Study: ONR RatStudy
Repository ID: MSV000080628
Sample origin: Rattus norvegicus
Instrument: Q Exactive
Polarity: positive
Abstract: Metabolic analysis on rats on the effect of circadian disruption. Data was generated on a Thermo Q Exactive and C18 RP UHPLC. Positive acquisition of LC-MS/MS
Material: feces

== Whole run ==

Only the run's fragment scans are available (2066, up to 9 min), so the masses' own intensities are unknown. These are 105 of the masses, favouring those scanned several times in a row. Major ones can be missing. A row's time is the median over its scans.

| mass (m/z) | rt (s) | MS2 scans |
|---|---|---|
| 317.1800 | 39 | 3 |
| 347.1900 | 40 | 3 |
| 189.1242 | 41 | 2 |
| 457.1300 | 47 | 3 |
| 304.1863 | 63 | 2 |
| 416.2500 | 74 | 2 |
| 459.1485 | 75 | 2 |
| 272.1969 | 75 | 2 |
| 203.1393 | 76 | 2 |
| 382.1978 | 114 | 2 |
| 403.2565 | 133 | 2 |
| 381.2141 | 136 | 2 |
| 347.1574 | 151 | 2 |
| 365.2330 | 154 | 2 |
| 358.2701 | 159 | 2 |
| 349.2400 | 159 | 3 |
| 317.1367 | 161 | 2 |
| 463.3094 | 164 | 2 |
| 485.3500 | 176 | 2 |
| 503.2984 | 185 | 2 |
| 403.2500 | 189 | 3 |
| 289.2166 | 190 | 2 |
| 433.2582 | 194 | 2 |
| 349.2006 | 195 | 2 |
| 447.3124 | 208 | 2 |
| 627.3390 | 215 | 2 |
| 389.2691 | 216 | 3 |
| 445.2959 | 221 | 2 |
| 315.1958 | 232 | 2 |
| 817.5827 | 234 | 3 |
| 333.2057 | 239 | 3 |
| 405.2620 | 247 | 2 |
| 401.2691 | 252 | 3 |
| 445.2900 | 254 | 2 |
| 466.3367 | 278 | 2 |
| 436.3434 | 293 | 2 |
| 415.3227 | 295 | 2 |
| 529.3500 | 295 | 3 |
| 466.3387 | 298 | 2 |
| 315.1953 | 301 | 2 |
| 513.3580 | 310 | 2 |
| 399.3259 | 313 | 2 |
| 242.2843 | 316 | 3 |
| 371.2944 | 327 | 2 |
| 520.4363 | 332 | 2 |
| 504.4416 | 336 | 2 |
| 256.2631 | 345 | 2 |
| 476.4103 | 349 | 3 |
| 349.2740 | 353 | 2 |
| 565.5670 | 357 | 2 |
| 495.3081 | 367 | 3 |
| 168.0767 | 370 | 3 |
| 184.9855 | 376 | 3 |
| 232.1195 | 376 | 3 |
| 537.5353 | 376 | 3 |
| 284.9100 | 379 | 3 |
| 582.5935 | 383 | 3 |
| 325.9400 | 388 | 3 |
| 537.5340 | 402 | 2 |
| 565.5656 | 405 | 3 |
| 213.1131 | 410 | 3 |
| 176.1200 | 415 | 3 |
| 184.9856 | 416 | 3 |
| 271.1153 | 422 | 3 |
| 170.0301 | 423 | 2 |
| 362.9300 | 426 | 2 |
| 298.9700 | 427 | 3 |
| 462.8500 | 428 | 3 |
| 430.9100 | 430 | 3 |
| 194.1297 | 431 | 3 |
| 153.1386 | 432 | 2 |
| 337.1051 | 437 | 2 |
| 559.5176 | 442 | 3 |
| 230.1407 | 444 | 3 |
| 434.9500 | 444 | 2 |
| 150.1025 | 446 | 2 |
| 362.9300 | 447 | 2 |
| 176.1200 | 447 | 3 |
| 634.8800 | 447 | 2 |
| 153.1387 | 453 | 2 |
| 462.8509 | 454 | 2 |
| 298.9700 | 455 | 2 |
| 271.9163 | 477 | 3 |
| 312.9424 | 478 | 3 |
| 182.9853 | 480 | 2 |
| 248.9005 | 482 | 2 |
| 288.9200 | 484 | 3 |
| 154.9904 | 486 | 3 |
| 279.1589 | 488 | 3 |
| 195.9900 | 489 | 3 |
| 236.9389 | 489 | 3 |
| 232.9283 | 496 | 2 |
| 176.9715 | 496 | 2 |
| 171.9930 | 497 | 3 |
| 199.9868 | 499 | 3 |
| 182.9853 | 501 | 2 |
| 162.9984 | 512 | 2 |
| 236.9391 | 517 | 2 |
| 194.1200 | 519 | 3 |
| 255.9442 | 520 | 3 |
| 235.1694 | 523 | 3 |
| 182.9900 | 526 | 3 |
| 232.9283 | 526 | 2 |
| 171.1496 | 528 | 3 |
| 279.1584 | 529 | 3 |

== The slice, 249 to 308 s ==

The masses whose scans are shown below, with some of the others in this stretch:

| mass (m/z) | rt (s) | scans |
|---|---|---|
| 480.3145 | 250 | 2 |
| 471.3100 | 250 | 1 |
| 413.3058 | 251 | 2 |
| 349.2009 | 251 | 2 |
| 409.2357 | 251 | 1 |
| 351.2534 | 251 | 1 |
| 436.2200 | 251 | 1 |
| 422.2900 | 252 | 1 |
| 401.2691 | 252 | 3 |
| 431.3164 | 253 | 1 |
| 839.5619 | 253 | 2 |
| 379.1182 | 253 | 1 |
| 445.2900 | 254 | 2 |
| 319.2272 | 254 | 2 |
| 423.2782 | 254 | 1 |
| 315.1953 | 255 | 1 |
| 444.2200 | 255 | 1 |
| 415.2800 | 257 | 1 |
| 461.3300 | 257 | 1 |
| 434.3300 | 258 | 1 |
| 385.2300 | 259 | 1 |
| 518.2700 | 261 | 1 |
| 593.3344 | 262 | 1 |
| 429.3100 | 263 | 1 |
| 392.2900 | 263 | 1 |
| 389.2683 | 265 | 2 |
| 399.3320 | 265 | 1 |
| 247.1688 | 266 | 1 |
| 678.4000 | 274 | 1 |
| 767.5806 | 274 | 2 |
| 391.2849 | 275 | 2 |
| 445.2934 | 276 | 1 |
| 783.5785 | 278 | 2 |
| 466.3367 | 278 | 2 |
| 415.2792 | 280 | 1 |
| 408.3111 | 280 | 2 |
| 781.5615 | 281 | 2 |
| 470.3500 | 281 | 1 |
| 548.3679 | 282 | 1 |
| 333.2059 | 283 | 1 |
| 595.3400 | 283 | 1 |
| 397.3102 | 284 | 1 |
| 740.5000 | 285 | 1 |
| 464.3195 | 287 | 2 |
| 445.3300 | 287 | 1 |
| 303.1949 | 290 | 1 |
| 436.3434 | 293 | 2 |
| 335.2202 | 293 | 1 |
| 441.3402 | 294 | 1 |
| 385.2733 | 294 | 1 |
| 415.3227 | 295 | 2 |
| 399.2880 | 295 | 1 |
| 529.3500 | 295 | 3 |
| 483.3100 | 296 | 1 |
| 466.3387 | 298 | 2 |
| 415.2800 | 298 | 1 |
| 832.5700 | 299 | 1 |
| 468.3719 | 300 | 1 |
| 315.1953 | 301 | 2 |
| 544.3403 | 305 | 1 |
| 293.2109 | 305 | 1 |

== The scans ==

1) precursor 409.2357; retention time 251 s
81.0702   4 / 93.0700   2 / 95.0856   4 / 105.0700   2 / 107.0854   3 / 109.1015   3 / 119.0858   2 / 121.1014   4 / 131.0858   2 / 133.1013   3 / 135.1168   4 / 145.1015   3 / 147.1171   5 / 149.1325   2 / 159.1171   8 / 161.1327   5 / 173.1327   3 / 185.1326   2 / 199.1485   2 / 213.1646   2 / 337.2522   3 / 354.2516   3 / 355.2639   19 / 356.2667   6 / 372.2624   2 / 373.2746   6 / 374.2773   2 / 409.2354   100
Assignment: Best ion formula, uncertain: C24H34NaO4+.
Assigned peaks: m/z 81.0702 C6H9+; m/z 93.0700 C7H9+; m/z 95.0856 C7H11+; m/z 105.0700 C8H9+; m/z 107.0854 C8H11+; m/z 109.1015 C8H13+; m/z 119.0858 C9H11+; m/z 121.1014 C9H13+; m/z 131.0858 C10H11+; m/z 133.1013 C10H13+; m/z 135.1168 C10H15+; m/z 145.1015 C11H13+; m/z 147.1171 C11H15+; m/z 149.1325 C11H17+; m/z 159.1171 C12H15+; m/z 161.1327 C12H17+; m/z 173.1327 C13H17+; m/z 185.1326 C14H17+; m/z 199.1485 C15H19+; m/z 213.1646 C16H21+; m/z 409.2354 C24H34NaO4+ precursor

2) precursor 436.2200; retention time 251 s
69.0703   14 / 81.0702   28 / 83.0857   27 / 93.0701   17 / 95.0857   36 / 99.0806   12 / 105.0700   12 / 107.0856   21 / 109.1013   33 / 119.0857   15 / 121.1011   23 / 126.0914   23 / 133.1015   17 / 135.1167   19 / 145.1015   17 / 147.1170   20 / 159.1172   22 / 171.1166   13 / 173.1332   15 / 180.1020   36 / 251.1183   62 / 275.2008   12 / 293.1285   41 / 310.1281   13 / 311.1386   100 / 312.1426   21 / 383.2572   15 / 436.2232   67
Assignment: Low-mass fragments fit 173.1332 C13H17+, 171.1166 C13H15+, 159.1172 C12H15+, 147.1170 C11H15+, 145.1015 C11H13+, 135.1167 C10H15+, 133.1015 C10H13+, 121.1011 C9H13+, 119.0857 C9H11+, 109.1013 C8H13+, 107.0856 C8H11+, 105.0700 C8H9+, 95.0857 C7H11+, 93.0701 C7H9+, 83.0857 C6H11+, 81.0702 C6H9+, 69.0703 C5H9+.

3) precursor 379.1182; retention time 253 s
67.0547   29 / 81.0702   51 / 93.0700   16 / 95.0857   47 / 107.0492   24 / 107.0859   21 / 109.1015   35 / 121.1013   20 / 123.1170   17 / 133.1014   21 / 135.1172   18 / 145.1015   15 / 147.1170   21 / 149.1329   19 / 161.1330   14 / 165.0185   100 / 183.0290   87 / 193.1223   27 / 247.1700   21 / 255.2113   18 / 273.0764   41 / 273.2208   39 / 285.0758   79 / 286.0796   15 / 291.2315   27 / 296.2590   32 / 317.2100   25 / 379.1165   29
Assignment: Likely formula C22H18O6 ([M+H]+, ion C22H19O6+). Likely class: Diarylheptanoids. A better scan would help confirm this.
Ranked candidates for C22H18O6 [M+H]+: Phelligrin A, O=C1CC(c2ccc(O)cc2)Oc2cc(O)c(Cc3ccccc3O)c(O)c21 (0.11); O=C1CC(c2ccc(O)cc2)Oc2c(Cc3ccccc3O)c(O)cc(O)c21 (in silico) (0.03); not listed (0.86)
Assigned peaks: m/z 67.0547 C5H7+; m/z 81.0702 C6H9+; m/z 93.0700 C7H9+; m/z 95.0857 C7H11+; m/z 107.0492 C7H7O+; m/z 107.0859 C8H11+; m/z 133.1014 C10H13+; m/z 145.1015 C11H13+; m/z 165.0185 C8H5O4+; m/z 183.0290 C8H7O5+; m/z 273.0764 C15H13O5+; m/z 285.0758 C16H13O5+; m/z 379.1165 C22H19O6+ precursor

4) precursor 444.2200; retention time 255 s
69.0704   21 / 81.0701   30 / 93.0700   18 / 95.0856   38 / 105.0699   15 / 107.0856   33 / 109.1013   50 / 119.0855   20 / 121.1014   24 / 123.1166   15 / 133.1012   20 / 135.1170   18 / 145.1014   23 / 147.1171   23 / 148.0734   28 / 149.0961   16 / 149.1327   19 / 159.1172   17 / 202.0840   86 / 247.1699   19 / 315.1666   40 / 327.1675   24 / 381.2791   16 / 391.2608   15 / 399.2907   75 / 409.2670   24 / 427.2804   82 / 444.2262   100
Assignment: Low-mass fragments fit 159.1172 C12H15+, 149.1327 C11H17+, 147.1171 C11H15+, 145.1014 C11H13+, 135.1170 C10H15+, 133.1012 C10H13+, 123.1166 C9H15+, 121.1014 C9H13+, 119.0855 C9H11+, 109.1013 C8H13+, 107.0856 C8H11+, 105.0699 C8H9+, 95.0856 C7H11+, 93.0700 C7H9+, 81.0701 C6H9+, 69.0704 C5H9+.

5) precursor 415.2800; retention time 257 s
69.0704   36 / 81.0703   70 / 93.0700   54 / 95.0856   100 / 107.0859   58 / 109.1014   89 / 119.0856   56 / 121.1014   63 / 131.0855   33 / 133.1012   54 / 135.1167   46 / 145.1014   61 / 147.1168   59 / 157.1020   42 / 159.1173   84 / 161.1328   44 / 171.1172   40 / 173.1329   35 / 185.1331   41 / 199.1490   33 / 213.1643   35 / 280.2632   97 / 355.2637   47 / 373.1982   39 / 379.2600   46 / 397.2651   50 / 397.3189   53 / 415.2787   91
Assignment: Formula candidates: C21H39N2O6+, score 0.31. Neutral losses: 2 H2O to 379.2600. Low-mass fragments fit 173.1329 C13H17+, 171.1172 C13H15+, 161.1328 C12H17+, 159.1173 C12H15+, 157.1020 C12H13+, 147.1168 C11H15+, 145.1014 C11H13+, 135.1167 C10H15+, 133.1012 C10H13+, 131.0855 C10H11+, 121.1014 C9H13+, 119.0856 C9H11+, 109.1014 C8H13+, 107.0859 C8H11+, 95.0856 C7H11+, 93.0700 C7H9+, 81.0703 C6H9+, 69.0704 C5H9+.

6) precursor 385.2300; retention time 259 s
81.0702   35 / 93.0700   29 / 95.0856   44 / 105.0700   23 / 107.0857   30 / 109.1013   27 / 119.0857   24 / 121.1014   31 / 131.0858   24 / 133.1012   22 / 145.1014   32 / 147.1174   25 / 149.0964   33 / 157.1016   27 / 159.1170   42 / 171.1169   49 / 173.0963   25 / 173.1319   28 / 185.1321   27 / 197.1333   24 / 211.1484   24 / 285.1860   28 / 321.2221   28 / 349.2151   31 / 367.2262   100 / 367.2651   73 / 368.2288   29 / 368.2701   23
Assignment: Low-mass fragments fit 173.1319 C13H17+, 171.1169 C13H15+, 159.1170 C12H15+, 157.1016 C12H13+, 149.0964 C10H13O+, 147.1174 C11H15+, 145.1014 C11H13+, 133.1012 C10H13+, 131.0858 C10H11+, 121.1014 C9H13+, 119.0857 C9H11+, 109.1013 C8H13+, 107.0857 C8H11+, 105.0700 C8H9+, 95.0856 C7H11+, 93.0700 C7H9+, 81.0702 C6H9+.

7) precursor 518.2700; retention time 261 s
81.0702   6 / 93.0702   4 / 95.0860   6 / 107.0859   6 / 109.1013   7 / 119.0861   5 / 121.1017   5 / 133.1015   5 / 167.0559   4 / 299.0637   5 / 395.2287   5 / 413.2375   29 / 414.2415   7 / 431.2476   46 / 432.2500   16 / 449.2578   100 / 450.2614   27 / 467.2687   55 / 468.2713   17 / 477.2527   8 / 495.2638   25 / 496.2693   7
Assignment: Low-mass fragments fit 121.1017 C9H13+, 109.1013 C8H13+, 107.0859 C8H11+, 95.0860 C7H11+, 81.0702 C6H9+.

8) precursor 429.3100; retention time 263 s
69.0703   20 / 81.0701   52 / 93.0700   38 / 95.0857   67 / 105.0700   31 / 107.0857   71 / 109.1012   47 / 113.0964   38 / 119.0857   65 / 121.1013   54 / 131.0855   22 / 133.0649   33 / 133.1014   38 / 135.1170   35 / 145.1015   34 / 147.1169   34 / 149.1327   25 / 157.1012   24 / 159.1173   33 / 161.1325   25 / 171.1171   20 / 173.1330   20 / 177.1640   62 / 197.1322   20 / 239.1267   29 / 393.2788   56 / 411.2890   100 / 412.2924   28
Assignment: Low-mass fragments fit 173.1330 C13H17+, 171.1171 C13H15+, 161.1325 C12H17+, 159.1173 C12H15+, 157.1012 C12H13+, 149.1327 C11H17+, 147.1169 C11H15+, 145.1015 C11H13+, 135.1170 C10H15+, 133.1014 C10H13+, 131.0855 C10H11+, 121.1013 C9H13+, 119.0857 C9H11+, 113.0964 C7H13O+, 109.1012 C8H13+, 107.0857 C8H11+, 105.0700 C8H9+, 95.0857 C7H11+, 93.0700 C7H9+, 81.0701 C6H9+, 69.0703 C5H9+.

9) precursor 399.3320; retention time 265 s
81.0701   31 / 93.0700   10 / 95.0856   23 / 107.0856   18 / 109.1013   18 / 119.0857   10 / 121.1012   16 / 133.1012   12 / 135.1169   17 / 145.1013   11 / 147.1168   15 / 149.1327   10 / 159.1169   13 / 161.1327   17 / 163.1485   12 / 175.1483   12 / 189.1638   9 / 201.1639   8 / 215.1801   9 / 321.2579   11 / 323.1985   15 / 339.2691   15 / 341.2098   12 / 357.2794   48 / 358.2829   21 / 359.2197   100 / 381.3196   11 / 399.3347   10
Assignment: Low-mass fragments fit 163.1485 C12H19+, 161.1327 C12H17+, 159.1169 C12H15+, 149.1327 C11H17+, 147.1168 C11H15+, 145.1013 C11H13+, 135.1169 C10H15+, 133.1012 C10H13+, 121.1012 C9H13+, 119.0857 C9H11+, 109.1013 C8H13+, 107.0856 C8H11+, 95.0856 C7H11+, 93.0700 C7H9+, 81.0701 C6H9+.

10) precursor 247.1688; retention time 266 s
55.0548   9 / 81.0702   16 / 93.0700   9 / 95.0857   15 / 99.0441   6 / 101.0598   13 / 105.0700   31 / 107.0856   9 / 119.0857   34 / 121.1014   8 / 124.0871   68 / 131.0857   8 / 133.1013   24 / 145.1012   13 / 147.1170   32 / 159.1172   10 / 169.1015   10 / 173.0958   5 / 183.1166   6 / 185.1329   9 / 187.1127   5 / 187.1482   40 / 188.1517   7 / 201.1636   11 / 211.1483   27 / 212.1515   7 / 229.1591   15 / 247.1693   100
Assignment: Ion formula C16H23O2+; adduct and structure open.
Assigned peaks: m/z 55.0548 C4H7+; m/z 81.0702 C6H9+; m/z 93.0700 C7H9+; m/z 95.0857 C7H11+; m/z 99.0441 C5H7O2+; m/z 101.0598 C5H9O2+; m/z 105.0700 C8H9+; m/z 107.0856 C8H11+; m/z 119.0857 C9H11+; m/z 121.1014 C9H13+; m/z 131.0857 C10H11+; m/z 133.1013 C10H13+; m/z 145.1012 C11H13+; m/z 147.1170 C11H15+; m/z 159.1172 C12H15+; m/z 169.1015 C13H13+; m/z 173.0958 C12H13O+; m/z 183.1166 C14H15+; m/z 185.1329 C14H17+; m/z 187.1127 C13H15O+; m/z 187.1482 C14H19+; m/z 201.1636 C15H21+; m/z 211.1483 C16H19+; m/z 229.1591 C16H21O+; m/z 247.1693 C16H23O2+ precursor

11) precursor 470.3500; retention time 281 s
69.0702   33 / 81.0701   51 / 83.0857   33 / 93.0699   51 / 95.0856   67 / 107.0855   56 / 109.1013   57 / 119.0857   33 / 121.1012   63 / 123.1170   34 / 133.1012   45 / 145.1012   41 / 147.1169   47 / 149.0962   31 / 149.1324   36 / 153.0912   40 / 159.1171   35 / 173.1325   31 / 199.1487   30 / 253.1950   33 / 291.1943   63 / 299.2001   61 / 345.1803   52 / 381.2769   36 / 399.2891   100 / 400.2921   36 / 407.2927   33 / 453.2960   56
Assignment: Likely formula C26H44O6 ([M+NH4]+, ion C26H48NO6+). A better scan would help confirm this.
Assigned peaks: m/z 69.0702 C5H9+; m/z 81.0701 C6H9+; m/z 83.0857 C6H11+; m/z 93.0699 C7H9+; m/z 95.0856 C7H11+; m/z 107.0855 C8H11+; m/z 109.1013 C8H13+; m/z 119.0857 C9H11+; m/z 121.1012 C9H13+; m/z 123.1170 C9H15+; m/z 133.1012 C10H13+; m/z 145.1012 C11H13+; m/z 147.1169 C11H15+; m/z 149.0962 C10H13O+; m/z 149.1324 C11H17+; m/z 153.0912 C9H13O2+; m/z 159.1171 C12H15+; m/z 173.1325 C13H17+; m/z 199.1487 C15H19+; m/z 253.1950 C19H25+; m/z 381.2769 C26H37O2+; m/z 399.2891 C26H39O3+

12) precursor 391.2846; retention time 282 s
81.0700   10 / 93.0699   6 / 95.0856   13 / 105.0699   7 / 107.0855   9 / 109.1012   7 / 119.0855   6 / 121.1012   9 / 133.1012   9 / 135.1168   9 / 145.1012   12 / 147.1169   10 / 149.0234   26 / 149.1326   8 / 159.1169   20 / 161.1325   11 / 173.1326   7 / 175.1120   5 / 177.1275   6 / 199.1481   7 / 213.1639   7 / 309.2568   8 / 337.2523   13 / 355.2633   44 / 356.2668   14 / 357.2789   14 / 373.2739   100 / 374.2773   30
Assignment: Likely formula C24H38O4 ([M+H]+, ion C24H39O4+). Likely class: Steroids and steroid derivatives.
Ranked candidates for C24H38O4 [M+H]+: CC(CCC(=O)O)C1CCC2C3CC(=O)C4CC(O)CCC4(C)C3CCC12C (0.09); 3beta,7beta-Dihydroxychol-5-en-24-oic Acid, CC(CCC(=O)O)C1CCC2C3C(O)C=C4CC(O)CCC4(C)C3CCC12C (0.04); not listed (0.87)
Assigned peaks: m/z 81.0700 C6H9+; m/z 93.0699 C7H9+; m/z 95.0856 C7H11+; m/z 105.0699 C8H9+; m/z 107.0855 C8H11+; m/z 109.1012 C8H13+; m/z 119.0855 C9H11+; m/z 121.1012 C9H13+; m/z 133.1012 C10H13+; m/z 135.1168 C10H15+; m/z 145.1012 C11H13+; m/z 147.1169 C11H15+; m/z 149.0234 C8H5O3+; m/z 149.1326 C11H17+; m/z 159.1169 C12H15+; m/z 161.1325 C12H17+; m/z 173.1326 C13H17+; m/z 175.1120 C12H15O+; m/z 177.1275 C12H17O+; m/z 199.1481 C15H19+; m/z 213.1639 C16H21+; m/z 309.2568 C23H33+; m/z 337.2523 C24H33O+; m/z 355.2633 C24H35O2+; m/z 373.2739 C24H37O3+

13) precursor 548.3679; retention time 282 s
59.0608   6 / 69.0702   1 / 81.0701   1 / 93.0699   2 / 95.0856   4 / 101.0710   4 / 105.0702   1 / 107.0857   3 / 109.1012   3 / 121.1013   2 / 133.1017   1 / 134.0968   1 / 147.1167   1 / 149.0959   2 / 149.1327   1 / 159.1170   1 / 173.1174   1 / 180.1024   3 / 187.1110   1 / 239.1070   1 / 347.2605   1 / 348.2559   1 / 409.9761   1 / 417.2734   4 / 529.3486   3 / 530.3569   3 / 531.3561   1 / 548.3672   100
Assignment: Formula candidates: C30H50N3O6+, score 0.41. Neutral losses: H2O to 530.3569. Low-mass fragments fit 159.1170 C12H15+, 149.1327 C11H17+, 147.1167 C11H15+, 134.0968 C9H12N+, 133.1017 C10H13+, 121.1013 C9H13+, 109.1012 C8H13+, 107.0857 C8H11+, 105.0702 C8H9+, 101.0710 C4H9N2O+, 95.0856 C7H11+, 93.0699 C7H9+, 81.0701 C6H9+, 69.0702 C5H9+, 59.0608 C2H7N2+.

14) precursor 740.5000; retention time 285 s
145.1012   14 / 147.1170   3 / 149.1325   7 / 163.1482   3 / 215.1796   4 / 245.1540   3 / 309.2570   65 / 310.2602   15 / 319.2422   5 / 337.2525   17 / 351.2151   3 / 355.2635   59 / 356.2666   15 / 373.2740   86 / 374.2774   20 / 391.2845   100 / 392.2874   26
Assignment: Low-mass fragments fit 149.1325 C11H17+, 145.1012 C11H13+.

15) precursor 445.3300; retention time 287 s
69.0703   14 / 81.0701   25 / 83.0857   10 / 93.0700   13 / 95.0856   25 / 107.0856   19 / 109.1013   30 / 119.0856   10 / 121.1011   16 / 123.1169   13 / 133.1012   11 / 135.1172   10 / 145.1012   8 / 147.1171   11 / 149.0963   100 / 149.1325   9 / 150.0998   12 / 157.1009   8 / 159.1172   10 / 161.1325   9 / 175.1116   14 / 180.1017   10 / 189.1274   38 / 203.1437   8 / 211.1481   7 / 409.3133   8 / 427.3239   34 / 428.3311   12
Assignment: Ion formula C28H45O4+; adduct and structure open.
Assigned peaks: m/z 69.0703 C5H9+; m/z 81.0701 C6H9+; m/z 83.0857 C6H11+; m/z 93.0700 C7H9+; m/z 95.0856 C7H11+; m/z 107.0856 C8H11+; m/z 109.1013 C8H13+; m/z 119.0856 C9H11+; m/z 121.1011 C9H13+; m/z 123.1169 C9H15+; m/z 133.1012 C10H13+; m/z 135.1172 C10H15+; m/z 145.1012 C11H13+; m/z 147.1171 C11H15+; m/z 149.0963 C10H13O+; m/z 149.1325 C11H17+; m/z 157.1009 C12H13+; m/z 159.1172 C12H15+; m/z 161.1325 C12H17+; m/z 175.1116 C12H15O+; m/z 189.1274 C13H17O+; m/z 203.1437 C14H19O+; m/z 211.1481 C16H19+; m/z 428.3311 C28H44O3+•

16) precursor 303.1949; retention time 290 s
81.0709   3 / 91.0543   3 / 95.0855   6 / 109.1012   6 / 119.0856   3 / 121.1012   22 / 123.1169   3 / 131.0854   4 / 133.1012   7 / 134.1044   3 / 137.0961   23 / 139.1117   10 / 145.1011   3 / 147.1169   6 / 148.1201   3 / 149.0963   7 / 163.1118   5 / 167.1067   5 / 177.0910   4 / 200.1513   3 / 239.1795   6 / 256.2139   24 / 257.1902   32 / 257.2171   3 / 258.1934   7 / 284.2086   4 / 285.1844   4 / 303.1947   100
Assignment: Likely formula C19H26O3 ([M+H]+, ion C19H27O3+). Likely class: Prenol lipids.
Ranked candidates for C19H26O3 [M+H]+: CC1(C(=O)O)CCCC2(C)C3=CCC4CC3(CCC12)CC4=O (0.14); CC12CCCC3(COC1=O)C1CCC4CC1(CCC23)CC4=O (0.10); CC12CCCC3(OC1=O)C2CCC12CC(=O)C(CCC13C)C2 (0.05); not listed (0.71)
Assigned peaks: m/z 81.0709 C6H9+; m/z 91.0543 C7H7+; m/z 95.0855 C7H11+; m/z 109.1012 C8H13+; m/z 119.0856 C9H11+; m/z 121.1012 C9H13+; m/z 123.1169 C9H15+; m/z 131.0854 C10H11+; m/z 133.1012 C10H13+; m/z 137.0961 C9H13O+; m/z 139.1117 C9H15O+; m/z 145.1011 C11H13+; m/z 147.1169 C11H15+; m/z 149.0963 C10H13O+; m/z 163.1118 C11H15O+; m/z 167.1067 C10H15O2+; m/z 177.0910 C11H13O2+; m/z 239.1795 C18H23+; m/z 257.1902 C18H25O+; m/z 285.1844 C19H25O2+; m/z 303.1947 C19H27O3+ precursor

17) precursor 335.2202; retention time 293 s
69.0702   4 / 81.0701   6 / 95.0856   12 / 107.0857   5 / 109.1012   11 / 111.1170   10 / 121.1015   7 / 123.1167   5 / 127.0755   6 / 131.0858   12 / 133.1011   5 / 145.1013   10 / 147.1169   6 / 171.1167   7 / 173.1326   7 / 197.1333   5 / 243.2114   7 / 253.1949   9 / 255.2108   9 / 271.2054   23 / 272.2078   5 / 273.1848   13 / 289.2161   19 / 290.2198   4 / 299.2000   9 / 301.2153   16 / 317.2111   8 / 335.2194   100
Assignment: [M+H]+ of C20H30O4; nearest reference C=CC1(C)CC(O)C2(CCC3C(C)(C(=O)O)CCCC3(C)C2=O)C1, or a close isomer. Belongs to Organooxygen compounds.
Assigned peaks: m/z 107.0857 C8H11+; m/z 109.1012 C8H13+; m/z 121.1015 C9H13+; m/z 123.1167 C9H15+; m/z 131.0858 C10H11+; m/z 133.1011 C10H13+; m/z 145.1013 C11H13+; m/z 147.1169 C11H15+; m/z 171.1167 C13H15+; m/z 173.1326 C13H17+; m/z 243.2114 C18H27+; m/z 253.1949 C19H25+; m/z 255.2108 C19H27+; m/z 271.2054 C19H27O+; m/z 289.2161 C19H29O2+; m/z 299.2000 C20H27O2+; m/z 317.2111 C20H29O3+; m/z 335.2194 C20H31O4+ precursor

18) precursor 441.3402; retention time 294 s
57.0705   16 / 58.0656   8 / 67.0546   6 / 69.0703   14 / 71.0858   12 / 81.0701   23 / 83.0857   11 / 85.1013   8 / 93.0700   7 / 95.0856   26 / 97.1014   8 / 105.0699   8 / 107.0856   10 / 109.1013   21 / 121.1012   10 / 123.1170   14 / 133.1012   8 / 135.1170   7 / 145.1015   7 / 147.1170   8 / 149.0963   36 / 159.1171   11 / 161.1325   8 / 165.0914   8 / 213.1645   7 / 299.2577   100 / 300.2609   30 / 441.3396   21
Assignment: Low-mass fragments fit 161.1325 C12H17+, 159.1171 C12H15+, 147.1170 C11H15+, 145.1015 C11H13+, 135.1170 C10H15+, 133.1012 C10H13+, 123.1170 C9H15+, 121.1012 C9H13+, 109.1013 C8H13+, 107.0856 C8H11+, 105.0699 C8H9+, 97.1014 C7H13+, 95.0856 C7H11+, 93.0700 C7H9+, 85.1013 C6H13+, 83.0857 C6H11+, 81.0701 C6H9+, 71.0858 C5H11+, 69.0703 C5H9+, 67.0546 C5H7+, 58.0656 C3H8N+, 57.0705 C4H9+.

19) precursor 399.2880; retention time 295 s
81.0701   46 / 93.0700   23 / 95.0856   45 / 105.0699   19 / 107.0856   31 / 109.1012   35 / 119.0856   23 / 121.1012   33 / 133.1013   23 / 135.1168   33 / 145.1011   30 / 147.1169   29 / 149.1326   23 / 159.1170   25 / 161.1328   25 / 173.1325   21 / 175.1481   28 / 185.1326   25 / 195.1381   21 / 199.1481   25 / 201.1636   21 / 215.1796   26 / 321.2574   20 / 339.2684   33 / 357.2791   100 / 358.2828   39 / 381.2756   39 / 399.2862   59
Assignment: Level 3: related to the [M+H-H2O]+ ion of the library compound, CCOC(=O)CCC(C)C1CCC2C3CCC4CC(O)CCC4(C)C3CC(O)C12C, with -H4 (-4.0313 Da). Ion formula C26H39O3+. The scaffold is a hypothesis.
Assigned peaks: m/z 81.0701 C6H9+; m/z 93.0700 C7H9+; m/z 95.0856 C7H11+; m/z 105.0699 C8H9+; m/z 107.0856 C8H11+; m/z 109.1012 C8H13+; m/z 119.0856 C9H11+; m/z 121.1012 C9H13+; m/z 133.1013 C10H13+; m/z 135.1168 C10H15+; m/z 145.1011 C11H13+; m/z 147.1169 C11H15+; m/z 149.1326 C11H17+; m/z 159.1170 C12H15+; m/z 161.1328 C12H17+; m/z 173.1325 C13H17+; m/z 175.1481 C13H19+; m/z 185.1326 C14H17+; m/z 199.1481 C15H19+; m/z 201.1636 C15H21+; m/z 215.1796 C16H23+; m/z 321.2574 C24H33+; m/z 339.2684 C24H35O+; m/z 357.2791 C24H37O2+; m/z 399.2862 C26H39O3+ precursor

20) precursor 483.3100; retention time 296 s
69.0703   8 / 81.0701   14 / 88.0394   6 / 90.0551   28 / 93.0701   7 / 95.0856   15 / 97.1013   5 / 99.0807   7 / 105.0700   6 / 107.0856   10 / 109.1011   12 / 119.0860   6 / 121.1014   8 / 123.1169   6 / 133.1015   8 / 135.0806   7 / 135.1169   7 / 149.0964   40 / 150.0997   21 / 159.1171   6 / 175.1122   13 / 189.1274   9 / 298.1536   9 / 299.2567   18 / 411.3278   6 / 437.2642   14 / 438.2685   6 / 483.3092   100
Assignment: Low-mass fragments fit 159.1171 C12H15+, 135.1169 C10H15+, 133.1015 C10H13+, 123.1169 C9H15+, 121.1014 C9H13+, 119.0860 C9H11+, 109.1011 C8H13+, 107.0856 C8H11+, 105.0700 C8H9+, 97.1013 C7H13+, 95.0856 C7H11+, 93.0701 C7H9+, 90.0551 C3H8NO2+, 88.0394 C3H6NO2+, 81.0701 C6H9+, 69.0703 C5H9+.

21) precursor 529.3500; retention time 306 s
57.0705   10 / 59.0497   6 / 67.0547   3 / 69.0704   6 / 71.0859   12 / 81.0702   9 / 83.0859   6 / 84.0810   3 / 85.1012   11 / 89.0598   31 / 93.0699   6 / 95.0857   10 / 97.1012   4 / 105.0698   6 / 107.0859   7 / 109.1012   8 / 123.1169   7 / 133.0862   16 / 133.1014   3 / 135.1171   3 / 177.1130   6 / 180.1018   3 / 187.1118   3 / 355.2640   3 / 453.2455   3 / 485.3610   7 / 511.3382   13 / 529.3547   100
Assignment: Formula candidates: C27H49N2O8+, score 0.45. Neutral losses: H2O to 511.3382, CO2 to 485.3610. Low-mass fragments fit 135.1171 C10H15+, 133.1014 C10H13+, 133.0862 C6H13O3+, 123.1169 C9H15+, 109.1012 C8H13+, 107.0859 C8H11+, 105.0698 C8H9+, 97.1012 C7H13+, 95.0857 C7H11+, 93.0699 C7H9+, 89.0598 C4H9O2+, 85.1012 C6H13+, 84.0810 C5H10N+, 83.0859 C6H11+, 81.0702 C6H9+, 71.0859 C5H11+, 69.0704 C5H9+, 67.0547 C5H7+, 59.0497 C3H7O+, 57.0705 C4H9+. Possible markers: 133.0862 (polyethylene glycol unit), 89.0598 (polyethylene glycol unit).

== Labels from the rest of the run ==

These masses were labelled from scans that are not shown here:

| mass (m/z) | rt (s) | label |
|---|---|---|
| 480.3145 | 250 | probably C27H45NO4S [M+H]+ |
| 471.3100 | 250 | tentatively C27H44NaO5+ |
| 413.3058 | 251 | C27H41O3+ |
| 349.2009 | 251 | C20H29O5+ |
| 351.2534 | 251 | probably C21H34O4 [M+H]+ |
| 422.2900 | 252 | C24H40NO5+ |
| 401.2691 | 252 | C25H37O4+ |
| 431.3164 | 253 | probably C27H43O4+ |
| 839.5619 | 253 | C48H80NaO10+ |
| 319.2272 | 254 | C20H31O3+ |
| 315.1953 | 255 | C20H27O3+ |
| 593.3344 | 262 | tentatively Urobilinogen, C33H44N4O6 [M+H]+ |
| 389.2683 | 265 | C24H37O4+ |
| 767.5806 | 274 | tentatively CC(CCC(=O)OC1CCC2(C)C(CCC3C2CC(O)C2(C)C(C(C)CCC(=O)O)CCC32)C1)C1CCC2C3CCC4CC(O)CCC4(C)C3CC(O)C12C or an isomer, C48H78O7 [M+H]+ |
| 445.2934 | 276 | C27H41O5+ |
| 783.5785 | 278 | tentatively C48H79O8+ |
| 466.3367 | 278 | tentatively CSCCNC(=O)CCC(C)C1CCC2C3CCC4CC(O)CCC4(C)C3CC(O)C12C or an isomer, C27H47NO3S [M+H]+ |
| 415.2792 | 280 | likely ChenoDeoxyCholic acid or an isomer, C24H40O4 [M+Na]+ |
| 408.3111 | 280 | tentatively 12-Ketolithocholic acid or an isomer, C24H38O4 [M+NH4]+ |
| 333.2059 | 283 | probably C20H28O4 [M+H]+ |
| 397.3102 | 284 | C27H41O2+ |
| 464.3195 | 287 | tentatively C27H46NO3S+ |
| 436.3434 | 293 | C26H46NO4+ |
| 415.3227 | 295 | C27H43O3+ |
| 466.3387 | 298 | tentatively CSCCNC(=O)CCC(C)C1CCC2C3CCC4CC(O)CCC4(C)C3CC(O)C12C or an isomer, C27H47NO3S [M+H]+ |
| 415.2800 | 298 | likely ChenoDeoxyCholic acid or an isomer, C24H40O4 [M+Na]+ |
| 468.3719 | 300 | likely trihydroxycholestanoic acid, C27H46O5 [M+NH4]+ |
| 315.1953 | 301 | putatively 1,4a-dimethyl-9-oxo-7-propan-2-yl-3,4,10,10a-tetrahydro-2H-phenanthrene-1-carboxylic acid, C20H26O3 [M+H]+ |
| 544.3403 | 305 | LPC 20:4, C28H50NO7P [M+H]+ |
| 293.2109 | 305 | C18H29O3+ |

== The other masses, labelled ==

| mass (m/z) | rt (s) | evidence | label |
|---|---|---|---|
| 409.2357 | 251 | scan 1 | tentatively C24H34NaO4+ |
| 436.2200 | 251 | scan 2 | not assigned |
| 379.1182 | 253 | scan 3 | probably C22H18O6 [M+H]+ |
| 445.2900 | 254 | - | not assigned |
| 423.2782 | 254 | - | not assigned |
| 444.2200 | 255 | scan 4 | not assigned |
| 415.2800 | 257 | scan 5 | not assigned |
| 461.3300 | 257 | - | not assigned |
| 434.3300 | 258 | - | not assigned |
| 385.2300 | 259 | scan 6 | not assigned |
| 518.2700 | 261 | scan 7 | not assigned |
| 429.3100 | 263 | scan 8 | not assigned |
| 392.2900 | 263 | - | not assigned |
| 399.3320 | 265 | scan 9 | not assigned |
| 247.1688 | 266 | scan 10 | C16H23O2+ |
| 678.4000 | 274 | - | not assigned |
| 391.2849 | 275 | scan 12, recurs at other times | probably C24H38O4 [M+H]+ (perhaps background, or a peak's tail) |
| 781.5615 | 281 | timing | probably [2M+H]+ of the molecule that gives 408.3111 (tentatively 12-Ketolithocholic acid or an isomer) |
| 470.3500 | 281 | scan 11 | probably C26H44O6 [M+NH4]+ |
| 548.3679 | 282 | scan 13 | not assigned |
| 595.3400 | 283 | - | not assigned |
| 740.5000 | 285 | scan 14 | not assigned |
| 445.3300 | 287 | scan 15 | C28H45O4+ |
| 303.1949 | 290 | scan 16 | probably C19H26O3 [M+H]+ |
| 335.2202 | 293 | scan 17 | tentatively C=CC1(C)CC(O)C2(CCC3C(C)(C(=O)O)CCCC3(C)C2=O)C1 or an isomer, C20H30O4 [M+H]+ |
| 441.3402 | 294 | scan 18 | not assigned |
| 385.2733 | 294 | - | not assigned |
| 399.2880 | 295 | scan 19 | C26H39O3+ |
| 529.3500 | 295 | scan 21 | not assigned |
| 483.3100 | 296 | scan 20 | not assigned |
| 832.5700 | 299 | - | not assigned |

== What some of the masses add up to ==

- At 280 s, 2 masses probably come from one molecule, tentatively 12-Ketolithocholic acid or an isomer (C24H38O4): 408.3111 [M+NH4]+ and 781.5615 [2M+H]+.